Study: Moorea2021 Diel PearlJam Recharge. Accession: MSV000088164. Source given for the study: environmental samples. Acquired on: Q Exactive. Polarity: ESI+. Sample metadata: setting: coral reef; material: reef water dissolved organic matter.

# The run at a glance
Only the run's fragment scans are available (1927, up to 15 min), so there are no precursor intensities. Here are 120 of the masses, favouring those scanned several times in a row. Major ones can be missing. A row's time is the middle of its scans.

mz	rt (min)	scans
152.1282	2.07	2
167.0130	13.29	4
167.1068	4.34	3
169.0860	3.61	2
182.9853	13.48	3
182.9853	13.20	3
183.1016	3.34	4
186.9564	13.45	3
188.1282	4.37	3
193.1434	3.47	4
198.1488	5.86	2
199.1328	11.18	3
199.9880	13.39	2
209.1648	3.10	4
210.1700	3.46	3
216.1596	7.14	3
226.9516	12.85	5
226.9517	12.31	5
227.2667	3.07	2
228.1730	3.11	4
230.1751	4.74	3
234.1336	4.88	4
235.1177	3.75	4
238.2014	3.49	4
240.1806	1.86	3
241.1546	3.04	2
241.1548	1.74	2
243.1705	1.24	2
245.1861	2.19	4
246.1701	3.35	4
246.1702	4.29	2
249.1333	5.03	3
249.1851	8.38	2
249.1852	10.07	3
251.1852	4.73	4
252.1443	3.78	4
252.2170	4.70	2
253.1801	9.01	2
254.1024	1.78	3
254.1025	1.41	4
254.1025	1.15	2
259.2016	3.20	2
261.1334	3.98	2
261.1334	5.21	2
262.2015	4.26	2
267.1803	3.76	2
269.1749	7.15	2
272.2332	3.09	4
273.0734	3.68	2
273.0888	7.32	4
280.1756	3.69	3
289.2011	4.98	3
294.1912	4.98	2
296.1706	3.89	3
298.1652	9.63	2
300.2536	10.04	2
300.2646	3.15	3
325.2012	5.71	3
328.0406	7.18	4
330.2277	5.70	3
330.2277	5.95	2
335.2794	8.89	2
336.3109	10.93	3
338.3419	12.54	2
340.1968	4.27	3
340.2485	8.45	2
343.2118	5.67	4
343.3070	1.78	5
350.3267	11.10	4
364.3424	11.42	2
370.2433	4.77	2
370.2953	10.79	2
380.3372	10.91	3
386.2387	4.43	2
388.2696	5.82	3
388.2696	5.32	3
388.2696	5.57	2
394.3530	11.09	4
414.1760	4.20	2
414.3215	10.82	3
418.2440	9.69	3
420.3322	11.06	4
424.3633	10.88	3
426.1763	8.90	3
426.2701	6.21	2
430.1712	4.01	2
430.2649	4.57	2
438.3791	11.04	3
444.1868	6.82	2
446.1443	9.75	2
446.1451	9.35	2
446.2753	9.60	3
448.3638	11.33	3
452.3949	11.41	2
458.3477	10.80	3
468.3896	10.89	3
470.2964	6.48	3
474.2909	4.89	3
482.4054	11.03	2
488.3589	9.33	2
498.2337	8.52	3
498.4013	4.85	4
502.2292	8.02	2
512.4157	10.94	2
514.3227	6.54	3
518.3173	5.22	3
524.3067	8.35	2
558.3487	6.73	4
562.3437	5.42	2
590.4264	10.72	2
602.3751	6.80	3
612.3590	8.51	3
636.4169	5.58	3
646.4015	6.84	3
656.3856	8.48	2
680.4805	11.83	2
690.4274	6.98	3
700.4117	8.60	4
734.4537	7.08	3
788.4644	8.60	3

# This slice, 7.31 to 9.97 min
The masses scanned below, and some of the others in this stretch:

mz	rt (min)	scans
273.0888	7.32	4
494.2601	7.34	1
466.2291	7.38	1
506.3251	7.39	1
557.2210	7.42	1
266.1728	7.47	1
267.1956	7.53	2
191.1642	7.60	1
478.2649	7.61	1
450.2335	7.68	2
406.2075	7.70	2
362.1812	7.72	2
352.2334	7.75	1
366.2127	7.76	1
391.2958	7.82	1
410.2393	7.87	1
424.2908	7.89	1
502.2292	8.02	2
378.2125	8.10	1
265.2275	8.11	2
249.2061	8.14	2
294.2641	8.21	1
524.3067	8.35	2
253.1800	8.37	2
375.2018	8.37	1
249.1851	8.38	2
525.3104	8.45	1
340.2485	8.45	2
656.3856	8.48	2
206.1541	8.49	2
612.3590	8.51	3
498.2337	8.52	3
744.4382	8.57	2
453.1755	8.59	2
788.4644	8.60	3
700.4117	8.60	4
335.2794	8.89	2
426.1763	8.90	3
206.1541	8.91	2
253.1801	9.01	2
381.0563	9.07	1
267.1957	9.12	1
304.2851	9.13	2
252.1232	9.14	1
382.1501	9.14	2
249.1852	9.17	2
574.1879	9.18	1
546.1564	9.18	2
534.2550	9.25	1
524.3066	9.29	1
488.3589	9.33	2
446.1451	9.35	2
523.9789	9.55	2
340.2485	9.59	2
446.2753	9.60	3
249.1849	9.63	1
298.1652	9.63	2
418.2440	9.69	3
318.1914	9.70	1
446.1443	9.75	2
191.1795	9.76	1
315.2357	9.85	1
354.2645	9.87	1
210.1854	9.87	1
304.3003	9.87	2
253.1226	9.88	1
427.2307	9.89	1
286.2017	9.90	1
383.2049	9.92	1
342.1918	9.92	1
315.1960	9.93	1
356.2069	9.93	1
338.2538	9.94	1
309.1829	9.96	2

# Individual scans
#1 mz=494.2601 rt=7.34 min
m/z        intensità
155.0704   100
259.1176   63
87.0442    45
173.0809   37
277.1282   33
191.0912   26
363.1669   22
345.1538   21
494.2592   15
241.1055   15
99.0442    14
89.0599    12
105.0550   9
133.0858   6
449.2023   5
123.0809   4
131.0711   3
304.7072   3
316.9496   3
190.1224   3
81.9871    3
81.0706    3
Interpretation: Likely formula C22H36O11 ([M+NH4]+, ion C22H40NO11+). (p = 0.97). Class: Carboxylic acids and derivatives.
Peak formulas, by exact mass:
- 494.2592 precursor
- 449.2023 C20H33O11+
- 363.1669 C16H27O9+
- 345.1538 C16H25O8+
- 277.1282 C12H21O7+
- 259.1176 C12H19O6+
- 191.0912 C8H15O5+
- 173.0809 C8H13O4+
- 155.0704 C8H11O3+
- 133.0858 C6H13O3+
- 123.0809 C8H11O+
- 105.0550 C4H9O3+
- 99.0442 C5H7O2+
- 89.0599 C4H9O2+
- 87.0442 C4H7O2+
Ranked candidates for C22H36O11 [M+NH4]+:
- 13% CCOC(=O)CC(C)OC(=O)CC(C)OC(=O)CC(C)OC(=O)CC(C)OC(=O)CC(C)O (in silico)
- 87% other

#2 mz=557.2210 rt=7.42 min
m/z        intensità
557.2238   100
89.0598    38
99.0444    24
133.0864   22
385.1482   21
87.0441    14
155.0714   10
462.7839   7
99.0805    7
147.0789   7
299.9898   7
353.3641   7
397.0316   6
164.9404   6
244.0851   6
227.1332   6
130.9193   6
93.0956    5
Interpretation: By mass alone: 133.0864 C6H13O3+, 99.0805 C6H11O+, 99.0444 C5H7O2+, 89.0598 C4H9O2+, 87.0441 C4H7O2+. Commonly read as 133.0864 (polyethylene glycol unit), 89.0598 (polyethylene glycol unit), though other structures fit. No formula scored well. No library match.

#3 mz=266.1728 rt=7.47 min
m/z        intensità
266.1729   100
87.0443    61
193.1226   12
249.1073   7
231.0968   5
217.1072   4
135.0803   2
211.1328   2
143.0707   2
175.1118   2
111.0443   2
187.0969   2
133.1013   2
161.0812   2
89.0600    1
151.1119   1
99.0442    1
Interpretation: Likely formula C13H25NO3 ([M+Na]+, ion C13H25NNaO3+). (p = 0.92). Class: Fatty Acyls. This ion alone may not settle the call.
Peak formulas, by exact mass:
- 266.1729 precursor
- 193.1226 C12H17O2+
- 87.0443 C4H7O2+

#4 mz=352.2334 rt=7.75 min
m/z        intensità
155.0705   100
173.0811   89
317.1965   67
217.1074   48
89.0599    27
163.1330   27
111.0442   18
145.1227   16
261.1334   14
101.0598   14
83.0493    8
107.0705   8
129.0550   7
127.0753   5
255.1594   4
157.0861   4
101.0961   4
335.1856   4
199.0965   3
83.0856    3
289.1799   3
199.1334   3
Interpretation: Likely formula C16H30O7 ([M+NH4]+, ion C16H34NO7+). (p = 0.98).
Peak formulas, by exact mass:
- 317.1965 C16H29O6+
- 255.1594 C14H23O4+
- 173.0811 C8H13O4+
- 163.1330 C8H19O3+
- 157.0861 C8H13O3+
- 155.0705 C8H11O3+
- 145.1227 C8H17O2+
- 129.0550 C6H9O3+
- 127.0753 C7H11O2+
- 111.0442 C6H7O2+
- 107.0705 C4H11O3+
- 101.0598 C5H9O2+
- 89.0599 C4H9O2+
- 83.0493 C5H7O+
Ranked candidates for C16H30O7 [M+NH4]+:
- 25% 6-[2-[2-(2-butoxyethoxy)ethoxy]ethoxy]-6-oxohexanoic acid, CCCCOCCOCCOCCOC(=O)CCCCC(=O)O
- 14% CCCCOCCOCCOC(=O)CCCCC(=O)OCCO (in silico)
- 61% other

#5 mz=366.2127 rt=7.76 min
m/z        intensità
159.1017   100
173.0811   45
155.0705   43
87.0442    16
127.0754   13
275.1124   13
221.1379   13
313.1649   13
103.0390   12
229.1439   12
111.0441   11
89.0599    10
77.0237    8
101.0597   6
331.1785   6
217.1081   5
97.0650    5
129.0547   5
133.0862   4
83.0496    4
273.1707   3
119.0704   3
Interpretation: Likely formula C16H28O8 ([M+NH4]+, ion C16H32NO8+). (p = 1.00). Class: Carboxylic acids and derivatives.
Peak formulas, by exact mass:
- 313.1649 C16H25O6+
- 229.1439 C12H21O4+
- 221.1379 C10H21O5+
- 217.1081 C10H17O5+
- 173.0811 C8H13O4+
- 159.1017 C8H15O3+
- 155.0705 C8H11O3+
- 133.0862 C6H13O3+
- 129.0547 C6H9O3+
- 127.0754 C7H11O2+
- 111.0441 C6H7O2+
- 103.0390 C4H7O3+
- 101.0597 C5H9O2+
- 97.0650 C6H9O+
- 89.0599 C4H9O2+
- 87.0442 C4H7O2+
- 83.0496 C5H7O+
- 77.0237 C2H5O3+

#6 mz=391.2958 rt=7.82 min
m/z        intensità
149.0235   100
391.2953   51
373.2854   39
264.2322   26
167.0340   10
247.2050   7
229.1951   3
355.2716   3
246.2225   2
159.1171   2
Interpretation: Composition C23H39N2O3+; not identified further. (p = 0.91).
Peak formulas, by exact mass:
- 391.2953 precursor
- 373.2854 C23H37N2O2+
- 264.2322 C17H30NO+
- 247.2050 C17H27O+
- 149.0235 C8H5O3+

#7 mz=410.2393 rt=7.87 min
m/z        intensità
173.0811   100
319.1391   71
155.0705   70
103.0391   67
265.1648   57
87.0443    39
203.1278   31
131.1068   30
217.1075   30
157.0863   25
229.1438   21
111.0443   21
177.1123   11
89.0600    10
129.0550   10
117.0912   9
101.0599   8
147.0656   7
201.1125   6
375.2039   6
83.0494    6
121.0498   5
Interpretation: Likely formula C18H32O9 ([M+NH4]+, ion C18H36NO9+). (p = 0.99). Class: Carboxylic acids and derivatives.
Peak formulas, by exact mass:
- 265.1648 C12H25O6+
- 229.1438 C12H21O4+
- 217.1075 C10H17O5+
- 203.1278 C10H19O4+
- 201.1125 C10H17O4+
- 177.1123 C8H17O4+
- 173.0811 C8H13O4+
- 157.0863 C8H13O3+
- 155.0705 C8H11O3+
- 147.0656 C6H11O4+
- 131.1068 C7H15O2+
- 129.0550 C6H9O3+
- 121.0498 C4H9O4+
- 117.0912 C6H13O2+
- 111.0443 C6H7O2+
- 103.0391 C4H7O3+
- 101.0599 C5H9O2+
- 89.0600 C4H9O2+
- 87.0443 C4H7O2+
- 83.0494 C5H7O+

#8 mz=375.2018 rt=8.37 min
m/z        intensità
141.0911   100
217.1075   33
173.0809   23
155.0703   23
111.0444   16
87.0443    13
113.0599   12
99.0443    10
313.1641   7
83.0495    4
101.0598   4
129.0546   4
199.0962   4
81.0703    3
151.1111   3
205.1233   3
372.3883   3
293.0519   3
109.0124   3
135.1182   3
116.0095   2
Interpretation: Composition C18H31O8+; not identified further. This ion alone may not settle the call. (p = 0.96).
Peak formulas, by exact mass:
- 313.1641 C16H25O6+
- 217.1075 C10H17O5+
- 173.0809 C8H13O4+
- 155.0703 C8H11O3+
- 141.0911 C8H13O2+
- 113.0599 C6H9O2+
- 111.0444 C6H7O2+
- 101.0598 C5H9O2+
- 99.0443 C5H7O2+
- 87.0443 C4H7O2+
- 83.0495 C5H7O+

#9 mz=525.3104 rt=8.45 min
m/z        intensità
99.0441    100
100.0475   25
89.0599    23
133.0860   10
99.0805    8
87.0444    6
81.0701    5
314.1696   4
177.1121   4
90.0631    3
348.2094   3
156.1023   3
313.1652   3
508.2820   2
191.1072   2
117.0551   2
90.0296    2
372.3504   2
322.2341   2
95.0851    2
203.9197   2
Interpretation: Likely formula C24H42O11 ([M+NH4]+, ion C24H46NO11+). (p = 0.92) Class: Organooxygen compounds. What was isolated is the M+1 isotope of that ion.

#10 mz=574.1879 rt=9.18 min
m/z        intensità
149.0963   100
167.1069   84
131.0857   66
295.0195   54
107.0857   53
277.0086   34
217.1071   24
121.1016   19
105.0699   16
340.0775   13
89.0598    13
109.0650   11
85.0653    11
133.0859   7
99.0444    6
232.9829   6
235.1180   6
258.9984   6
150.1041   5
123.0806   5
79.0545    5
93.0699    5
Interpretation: By mass alone: 149.0963 C10H13O+, 133.0859 C6H13O3+, 131.0857 C10H11+, 121.1016 C9H13+, 109.0650 C7H9O+, 107.0857 C8H11+, 105.0699 C8H9+, 99.0444 C5H7O2+, 89.0598 C4H9O2+, 85.0653 C5H9O+. Formula candidates: C23H32N3O14+, score 0.23; C19H38NNaO15P+, score 0.13. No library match.

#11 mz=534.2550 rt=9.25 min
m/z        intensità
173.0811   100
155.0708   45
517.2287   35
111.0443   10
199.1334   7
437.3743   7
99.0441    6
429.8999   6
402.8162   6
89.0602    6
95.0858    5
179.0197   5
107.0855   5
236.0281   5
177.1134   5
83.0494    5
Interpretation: Likely formula C24H36O12 ([M+NH4]+, ion C24H40NO12+). (p = 0.90).
Peak formulas, by exact mass:
- 517.2287 C24H37O12+
- 199.1334 C11H19O3+
- 179.0197 C5H7O7+
- 173.0811 C8H13O4+
- 155.0708 C8H11O3+
- 111.0443 C6H7O2+
- 107.0855 C8H11+
- 99.0441 C5H7O2+
- 95.0858 C7H11+
- 89.0602 C4H9O2+
- 83.0494 C5H7O+
Ranked candidates for C24H36O12 [M+NH4]+:
- 22% O=C1CCCCC(=O)OCCOC(=O)CCCCC(=O)OCCOC(=O)CCCCC(=O)OCCO1 (in silico)
- 78% other

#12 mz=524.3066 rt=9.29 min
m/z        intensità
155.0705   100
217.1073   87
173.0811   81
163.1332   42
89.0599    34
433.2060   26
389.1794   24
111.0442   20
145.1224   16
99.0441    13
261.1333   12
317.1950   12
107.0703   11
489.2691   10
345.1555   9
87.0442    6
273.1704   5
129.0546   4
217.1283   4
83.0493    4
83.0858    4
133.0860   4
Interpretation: Tentative composition C24H46NO11+. (p = 0.89).
Peak formulas, by exact mass:
- 489.2691 C24H41O10+
- 317.1950 C16H29O6+
- 273.1704 C14H25O5+
- 261.1333 C12H21O6+
- 217.1073 C10H17O5+
- 173.0811 C8H13O4+
- 163.1332 C8H19O3+
- 155.0705 C8H11O3+
- 145.1224 C8H17O2+
- 129.0546 C6H9O3+
- 111.0442 C6H7O2+
- 107.0703 C4H11O3+
- 99.0441 C5H7O2+
- 89.0599 C4H9O2+
- 87.0442 C4H7O2+
- 83.0858 C6H11+
- 83.0493 C5H7O+

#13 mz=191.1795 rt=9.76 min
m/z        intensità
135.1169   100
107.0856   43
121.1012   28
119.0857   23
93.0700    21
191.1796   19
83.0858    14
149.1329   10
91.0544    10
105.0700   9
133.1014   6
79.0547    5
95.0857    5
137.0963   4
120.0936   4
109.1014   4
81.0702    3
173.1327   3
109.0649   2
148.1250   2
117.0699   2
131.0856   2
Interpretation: Composition C14H23+; not identified further. (p = 1.00).
Peak formulas, by exact mass:
- 191.1796 precursor
- 149.1329 C11H17+
- 135.1169 C10H15+
- 133.1014 C10H13+
- 121.1012 C9H13+
- 119.0857 C9H11+
- 107.0856 C8H11+
- 105.0700 C8H9+
- 95.0857 C7H11+
- 93.0700 C7H9+
- 91.0544 C7H7+
- 83.0858 C6H11+
- 79.0547 C6H7+

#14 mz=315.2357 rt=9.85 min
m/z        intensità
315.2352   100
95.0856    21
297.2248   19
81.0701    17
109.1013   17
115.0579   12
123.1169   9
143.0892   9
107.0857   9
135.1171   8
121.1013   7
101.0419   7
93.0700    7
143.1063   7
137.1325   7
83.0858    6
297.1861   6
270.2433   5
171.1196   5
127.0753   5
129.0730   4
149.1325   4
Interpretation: Precursor ion composition C18H35O2S+; no structure assigned.
Peak formulas, by exact mass:
- 315.2352 precursor
- 297.2248 C18H33OS+
- 171.1196 C10H19S+
- 149.1325 C11H17+
- 143.1063 C8H15O2+
- 143.0892 C8H15S+
- 137.1325 C10H17+
- 135.1171 C10H15+
- 129.0730 C7H13S+
- 127.0753 C7H11O2+
- 123.1169 C9H15+
- 121.1013 C9H13+
- 115.0579 C6H11S+
- 109.1013 C8H13+
- 107.0857 C8H11+
- 101.0419 C5H9S+
- 95.0856 C7H11+
- 93.0700 C7H9+
- 83.0858 C6H11+
- 81.0701 C6H9+

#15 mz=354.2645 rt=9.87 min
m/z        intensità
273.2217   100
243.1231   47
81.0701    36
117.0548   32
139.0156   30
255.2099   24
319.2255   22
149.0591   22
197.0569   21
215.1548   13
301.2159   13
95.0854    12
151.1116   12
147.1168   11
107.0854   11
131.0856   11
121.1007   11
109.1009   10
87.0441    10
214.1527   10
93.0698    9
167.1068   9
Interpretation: Likely formula C20H32O4 ([M+NH4]+, ion C20H36NO4+). (p = 0.96).
Peak formulas, by exact mass:
- 301.2159 C20H29O2+
- 273.2217 C19H29O+
- 255.2099 C19H27+
- 167.1068 C10H15O2+
- 151.1116 C10H15O+
- 149.0591 C9H9O2+
- 147.1168 C11H15+
- 131.0856 C10H11+
- 121.1007 C9H13+
- 117.0548 C5H9O3+
- 109.1009 C8H13+
- 107.0854 C8H11+
- 95.0854 C7H11+
- 93.0698 C7H9+
- 87.0441 C4H7O2+
- 81.0701 C6H9+

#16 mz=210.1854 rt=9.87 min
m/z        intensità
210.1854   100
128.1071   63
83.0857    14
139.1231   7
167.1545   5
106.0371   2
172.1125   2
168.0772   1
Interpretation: Likely formula C13H23NO ([M+H]+, ion C13H24NO+). (p = 0.91).
Peak formulas, by exact mass:
- 210.1854 precursor
- 128.1071 C7H14NO+
- 83.0857 C6H11+

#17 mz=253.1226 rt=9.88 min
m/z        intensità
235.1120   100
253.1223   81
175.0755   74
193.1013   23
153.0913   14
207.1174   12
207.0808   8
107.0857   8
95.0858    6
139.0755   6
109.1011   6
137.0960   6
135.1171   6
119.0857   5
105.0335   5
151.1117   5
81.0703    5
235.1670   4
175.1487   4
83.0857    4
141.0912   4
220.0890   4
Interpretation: Composition C17H17O2+; not identified further. (p = 1.00).
Peak formulas, by exact mass:
- 253.1223 precursor
- 235.1120 C17H15O+
- 207.1174 C16H15+
- 207.0808 C15H11O+
- 193.1013 C15H13+
- 175.0755 C11H11O2+
- 153.0913 C9H13O2+
- 139.0755 C8H11O2+
- 137.0960 C9H13O+
- 119.0857 C9H11+
- 107.0857 C8H11+
- 105.0335 C7H5O+
- 95.0858 C7H11+
- 83.0857 C6H11+
- 81.0703 C6H9+

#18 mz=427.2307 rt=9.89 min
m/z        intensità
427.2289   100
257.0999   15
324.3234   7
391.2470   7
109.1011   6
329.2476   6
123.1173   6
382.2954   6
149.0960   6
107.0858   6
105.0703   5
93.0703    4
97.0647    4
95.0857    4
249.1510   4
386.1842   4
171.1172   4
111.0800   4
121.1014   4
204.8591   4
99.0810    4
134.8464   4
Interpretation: Likely formula C20H36O8 ([M+Na]+, ion C20H36NaO8+). This ion alone may not settle the call. (p = 0.84).
Peak formulas, by exact mass:
- 427.2289 precursor
- 257.0999 C10H18NaO6+
- 171.1172 C13H15+
- 149.0960 C10H13O+
- 123.1173 C9H15+
- 121.1014 C9H13+
- 111.0800 C7H11O+
- 109.1011 C8H13+
- 107.0858 C8H11+
- 105.0703 C8H9+
- 99.0810 C6H11O+
- 97.0647 C6H9O+
- 95.0857 C7H11+
- 93.0703 C7H9+

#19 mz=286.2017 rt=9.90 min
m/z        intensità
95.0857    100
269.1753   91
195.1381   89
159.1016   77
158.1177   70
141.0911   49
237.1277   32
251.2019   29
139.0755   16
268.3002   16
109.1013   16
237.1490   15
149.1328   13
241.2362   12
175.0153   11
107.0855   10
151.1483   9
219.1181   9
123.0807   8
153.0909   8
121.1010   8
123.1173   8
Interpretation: Composition C15H28NO4+; not identified further. (p = 1.00).
Peak formulas, by exact mass:
- 269.1753 C15H25O4+
- 237.1490 C14H21O3+
- 195.1381 C12H19O2+
- 159.1016 C8H15O3+
- 158.1177 C8H16NO2+
- 153.0909 C9H13O2+
- 151.1483 C11H19+
- 149.1328 C11H17+
- 141.0911 C8H13O2+
- 139.0755 C8H11O2+
- 123.1173 C9H15+
- 123.0807 C8H11O+
- 121.1010 C9H13+
- 109.1013 C8H13+
- 107.0855 C8H11+
- 95.0857 C7H11+

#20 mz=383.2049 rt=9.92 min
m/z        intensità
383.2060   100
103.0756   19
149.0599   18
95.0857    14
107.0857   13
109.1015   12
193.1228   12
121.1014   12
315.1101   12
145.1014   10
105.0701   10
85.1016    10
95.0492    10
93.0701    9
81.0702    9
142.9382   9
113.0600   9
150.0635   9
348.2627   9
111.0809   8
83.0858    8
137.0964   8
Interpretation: Tentative composition C20H31O7+. The call may need more than this one scan. (p = 0.52).
Peak formulas, by exact mass:
- 383.2060 precursor
- 193.1228 C12H17O2+
- 149.0599 C9H9O2+
- 145.1014 C11H13+
- 137.0964 C9H13O+
- 121.1014 C9H13+
- 113.0600 C6H9O2+
- 111.0809 C7H11O+
- 109.1015 C8H13+
- 107.0857 C8H11+
- 105.0701 C8H9+
- 103.0756 C5H11O2+
- 95.0857 C7H11+
- 95.0492 C6H7O+
- 93.0701 C7H9+
- 85.1016 C6H13+
- 83.0858 C6H11+
- 81.0702 C6H9+

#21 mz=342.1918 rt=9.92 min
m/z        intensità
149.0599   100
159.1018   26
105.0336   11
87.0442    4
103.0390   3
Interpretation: Likely formula C17H24O6 ([M+NH4]+, ion C17H28NO6+). (p = 0.97). Class: Benzene and substituted derivatives.
Peak formulas, by exact mass:
- 159.1018 C8H15O3+
- 149.0599 C9H9O2+
- 105.0336 C7H5O+

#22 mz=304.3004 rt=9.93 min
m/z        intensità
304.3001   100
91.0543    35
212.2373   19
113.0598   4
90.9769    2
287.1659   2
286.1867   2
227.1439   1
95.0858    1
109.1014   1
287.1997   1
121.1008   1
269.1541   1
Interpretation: Benzododecinium, CCCCCCCCCCCC[N+](C)(C)Cc1ccccc1 or a close isomer (C21H38N, [M]+). (p = 0.95). Class: Benzene and substituted derivatives.
Peak formulas, by exact mass:
- 304.3001 precursor
- 212.2373 C14H30N+
- 91.0543 C7H7+

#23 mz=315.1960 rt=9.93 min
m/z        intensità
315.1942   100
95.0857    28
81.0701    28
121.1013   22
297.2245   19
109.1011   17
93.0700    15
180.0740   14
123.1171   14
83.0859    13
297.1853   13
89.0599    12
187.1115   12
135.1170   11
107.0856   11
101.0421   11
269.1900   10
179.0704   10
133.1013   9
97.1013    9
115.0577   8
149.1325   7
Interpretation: Composition C20H27O3+; not identified further. (p = 0.99).
Peak formulas, by exact mass:
- 315.1942 precursor
- 297.1853 C20H25O2+
- 269.1900 C19H25O+
- 187.1115 C13H15O+
- 179.0704 C10H11O3+
- 149.1325 C11H17+
- 135.1170 C10H15+
- 133.1013 C10H13+
- 123.1171 C9H15+
- 121.1013 C9H13+
- 109.1011 C8H13+
- 107.0856 C8H11+
- 97.1013 C7H13+
- 95.0857 C7H11+
- 93.0700 C7H9+
- 83.0859 C6H11+
- 81.0701 C6H9+

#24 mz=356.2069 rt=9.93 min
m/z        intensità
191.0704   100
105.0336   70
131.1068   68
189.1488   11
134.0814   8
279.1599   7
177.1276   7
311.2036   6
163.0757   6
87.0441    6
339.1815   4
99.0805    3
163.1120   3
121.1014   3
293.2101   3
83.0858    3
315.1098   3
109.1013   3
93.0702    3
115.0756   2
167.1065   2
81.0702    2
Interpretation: Likely formula C18H26O6 ([M+NH4]+, ion C18H30NO6+). (p = 0.85).
Peak formulas, by exact mass:
- 339.1815 C18H27O6+
- 279.1599 C16H23O4+
- 191.0704 C11H11O3+
- 189.1488 C10H21O3+
- 177.1276 C12H17O+
- 163.0757 C10H11O2+
- 131.1068 C7H15O2+
- 105.0336 C7H5O+
- 87.0441 C4H7O2+

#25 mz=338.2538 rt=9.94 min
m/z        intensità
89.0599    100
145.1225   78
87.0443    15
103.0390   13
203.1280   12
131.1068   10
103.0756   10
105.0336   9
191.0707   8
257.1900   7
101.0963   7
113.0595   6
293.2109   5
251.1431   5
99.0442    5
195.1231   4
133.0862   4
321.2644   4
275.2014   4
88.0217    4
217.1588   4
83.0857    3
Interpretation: Likely formula C16H32O6 ([M+NH4]+, ion C16H36NO6+). (p = 0.97).
Peak formulas, by exact mass:
- 145.1225 C8H17O2+
- 131.1068 C7H15O2+
- 113.0595 C6H9O2+
- 105.0336 C7H5O+
- 103.0756 C5H11O2+
- 103.0390 C4H7O3+
- 101.0963 C6H13O+
- 99.0442 C5H7O2+
- 89.0599 C4H9O2+
- 87.0443 C4H7O2+
Ranked candidates for C16H32O6 [M+NH4]+:
- 46% 2-(2-butoxyethoxy)ethyl 2-(2-butoxyethoxy)acetate, CCCCOCCOCCOC(=O)COCCOCCCC
- 54% other

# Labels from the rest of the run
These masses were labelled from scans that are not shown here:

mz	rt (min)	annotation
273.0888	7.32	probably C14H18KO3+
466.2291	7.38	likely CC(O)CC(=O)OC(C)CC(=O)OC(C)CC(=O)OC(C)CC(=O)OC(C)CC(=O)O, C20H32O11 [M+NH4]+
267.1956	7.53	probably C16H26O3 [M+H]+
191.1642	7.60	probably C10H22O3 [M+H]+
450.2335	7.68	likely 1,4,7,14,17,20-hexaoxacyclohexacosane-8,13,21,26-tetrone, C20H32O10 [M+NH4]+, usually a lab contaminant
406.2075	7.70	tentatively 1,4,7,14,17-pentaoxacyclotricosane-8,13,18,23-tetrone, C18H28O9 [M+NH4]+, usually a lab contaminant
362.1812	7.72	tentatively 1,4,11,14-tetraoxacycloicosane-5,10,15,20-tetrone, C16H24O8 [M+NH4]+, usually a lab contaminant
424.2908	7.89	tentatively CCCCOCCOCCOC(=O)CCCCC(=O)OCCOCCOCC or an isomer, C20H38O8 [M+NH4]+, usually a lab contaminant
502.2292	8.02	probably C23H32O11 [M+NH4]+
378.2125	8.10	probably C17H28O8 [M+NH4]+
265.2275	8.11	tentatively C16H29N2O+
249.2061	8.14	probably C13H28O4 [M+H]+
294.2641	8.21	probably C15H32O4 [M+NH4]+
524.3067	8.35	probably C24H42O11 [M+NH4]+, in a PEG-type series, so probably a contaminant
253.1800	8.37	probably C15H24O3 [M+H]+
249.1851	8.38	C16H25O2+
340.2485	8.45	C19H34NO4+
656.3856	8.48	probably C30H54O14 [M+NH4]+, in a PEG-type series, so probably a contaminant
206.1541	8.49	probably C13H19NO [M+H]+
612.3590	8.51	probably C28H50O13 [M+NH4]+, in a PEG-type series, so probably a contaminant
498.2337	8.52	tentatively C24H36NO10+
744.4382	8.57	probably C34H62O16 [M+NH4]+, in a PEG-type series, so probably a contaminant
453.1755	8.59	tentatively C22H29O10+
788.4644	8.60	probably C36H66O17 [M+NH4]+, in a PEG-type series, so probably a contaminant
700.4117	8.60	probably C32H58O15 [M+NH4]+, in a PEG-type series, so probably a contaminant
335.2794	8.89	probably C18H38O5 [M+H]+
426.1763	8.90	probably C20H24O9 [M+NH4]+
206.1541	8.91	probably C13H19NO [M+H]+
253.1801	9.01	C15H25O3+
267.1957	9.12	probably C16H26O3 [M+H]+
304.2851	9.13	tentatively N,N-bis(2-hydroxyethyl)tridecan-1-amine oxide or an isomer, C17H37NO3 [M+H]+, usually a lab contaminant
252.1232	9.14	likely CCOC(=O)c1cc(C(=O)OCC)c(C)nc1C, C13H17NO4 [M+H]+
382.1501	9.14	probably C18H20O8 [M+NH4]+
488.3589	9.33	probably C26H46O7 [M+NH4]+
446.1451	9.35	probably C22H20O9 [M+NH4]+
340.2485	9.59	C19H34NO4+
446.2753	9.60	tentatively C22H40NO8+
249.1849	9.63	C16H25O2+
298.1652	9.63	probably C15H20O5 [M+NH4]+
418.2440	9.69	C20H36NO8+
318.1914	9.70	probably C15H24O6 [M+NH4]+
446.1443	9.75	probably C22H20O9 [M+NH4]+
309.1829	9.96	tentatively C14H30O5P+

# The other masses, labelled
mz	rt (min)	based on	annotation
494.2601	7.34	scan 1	probably C22H36O11 [M+NH4]+
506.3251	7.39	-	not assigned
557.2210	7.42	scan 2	not assigned
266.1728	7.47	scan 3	probably C13H25NO3 [M+Na]+
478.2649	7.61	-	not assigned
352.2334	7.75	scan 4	probably C16H30O7 [M+NH4]+
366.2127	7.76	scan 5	probably C16H28O8 [M+NH4]+
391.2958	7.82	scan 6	C23H39N2O3+
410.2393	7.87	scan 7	probably C18H32O9 [M+NH4]+
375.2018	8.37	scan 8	probably C18H31O8+
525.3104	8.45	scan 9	perhaps an isotope peak of C24H46NO11+
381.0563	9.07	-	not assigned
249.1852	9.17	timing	probably [M+H-H2O]+ of the molecule that gives 267.1957 (C16H26O3)
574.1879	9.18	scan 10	not assigned
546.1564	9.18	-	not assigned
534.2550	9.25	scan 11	probably C24H36O12 [M+NH4]+
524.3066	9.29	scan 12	tentatively C24H46NO11+
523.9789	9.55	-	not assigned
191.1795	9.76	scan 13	C14H23+
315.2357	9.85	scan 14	C18H35O2S+
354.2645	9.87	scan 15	probably C20H32O4 [M+NH4]+
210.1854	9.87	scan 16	probably C13H23NO [M+H]+
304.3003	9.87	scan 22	Benzododecinium or an isomer, C21H38N [M]+, usually a lab contaminant
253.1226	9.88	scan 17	C17H17O2+
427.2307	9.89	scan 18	probably C20H36O8 [M+Na]+
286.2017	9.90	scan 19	C15H28NO4+
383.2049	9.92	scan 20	tentatively C20H31O7+
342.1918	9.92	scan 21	probably C17H24O6 [M+NH4]+
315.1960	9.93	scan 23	C20H27O3+
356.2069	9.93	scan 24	probably C18H26O6 [M+NH4]+
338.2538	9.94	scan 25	probably C16H32O6 [M+NH4]+

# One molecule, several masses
- At 9.12 min, 2 masses probably come from one molecule, C16H26O3: 267.1957 [M+H]+ and 249.1852 [M+H-H2O]+.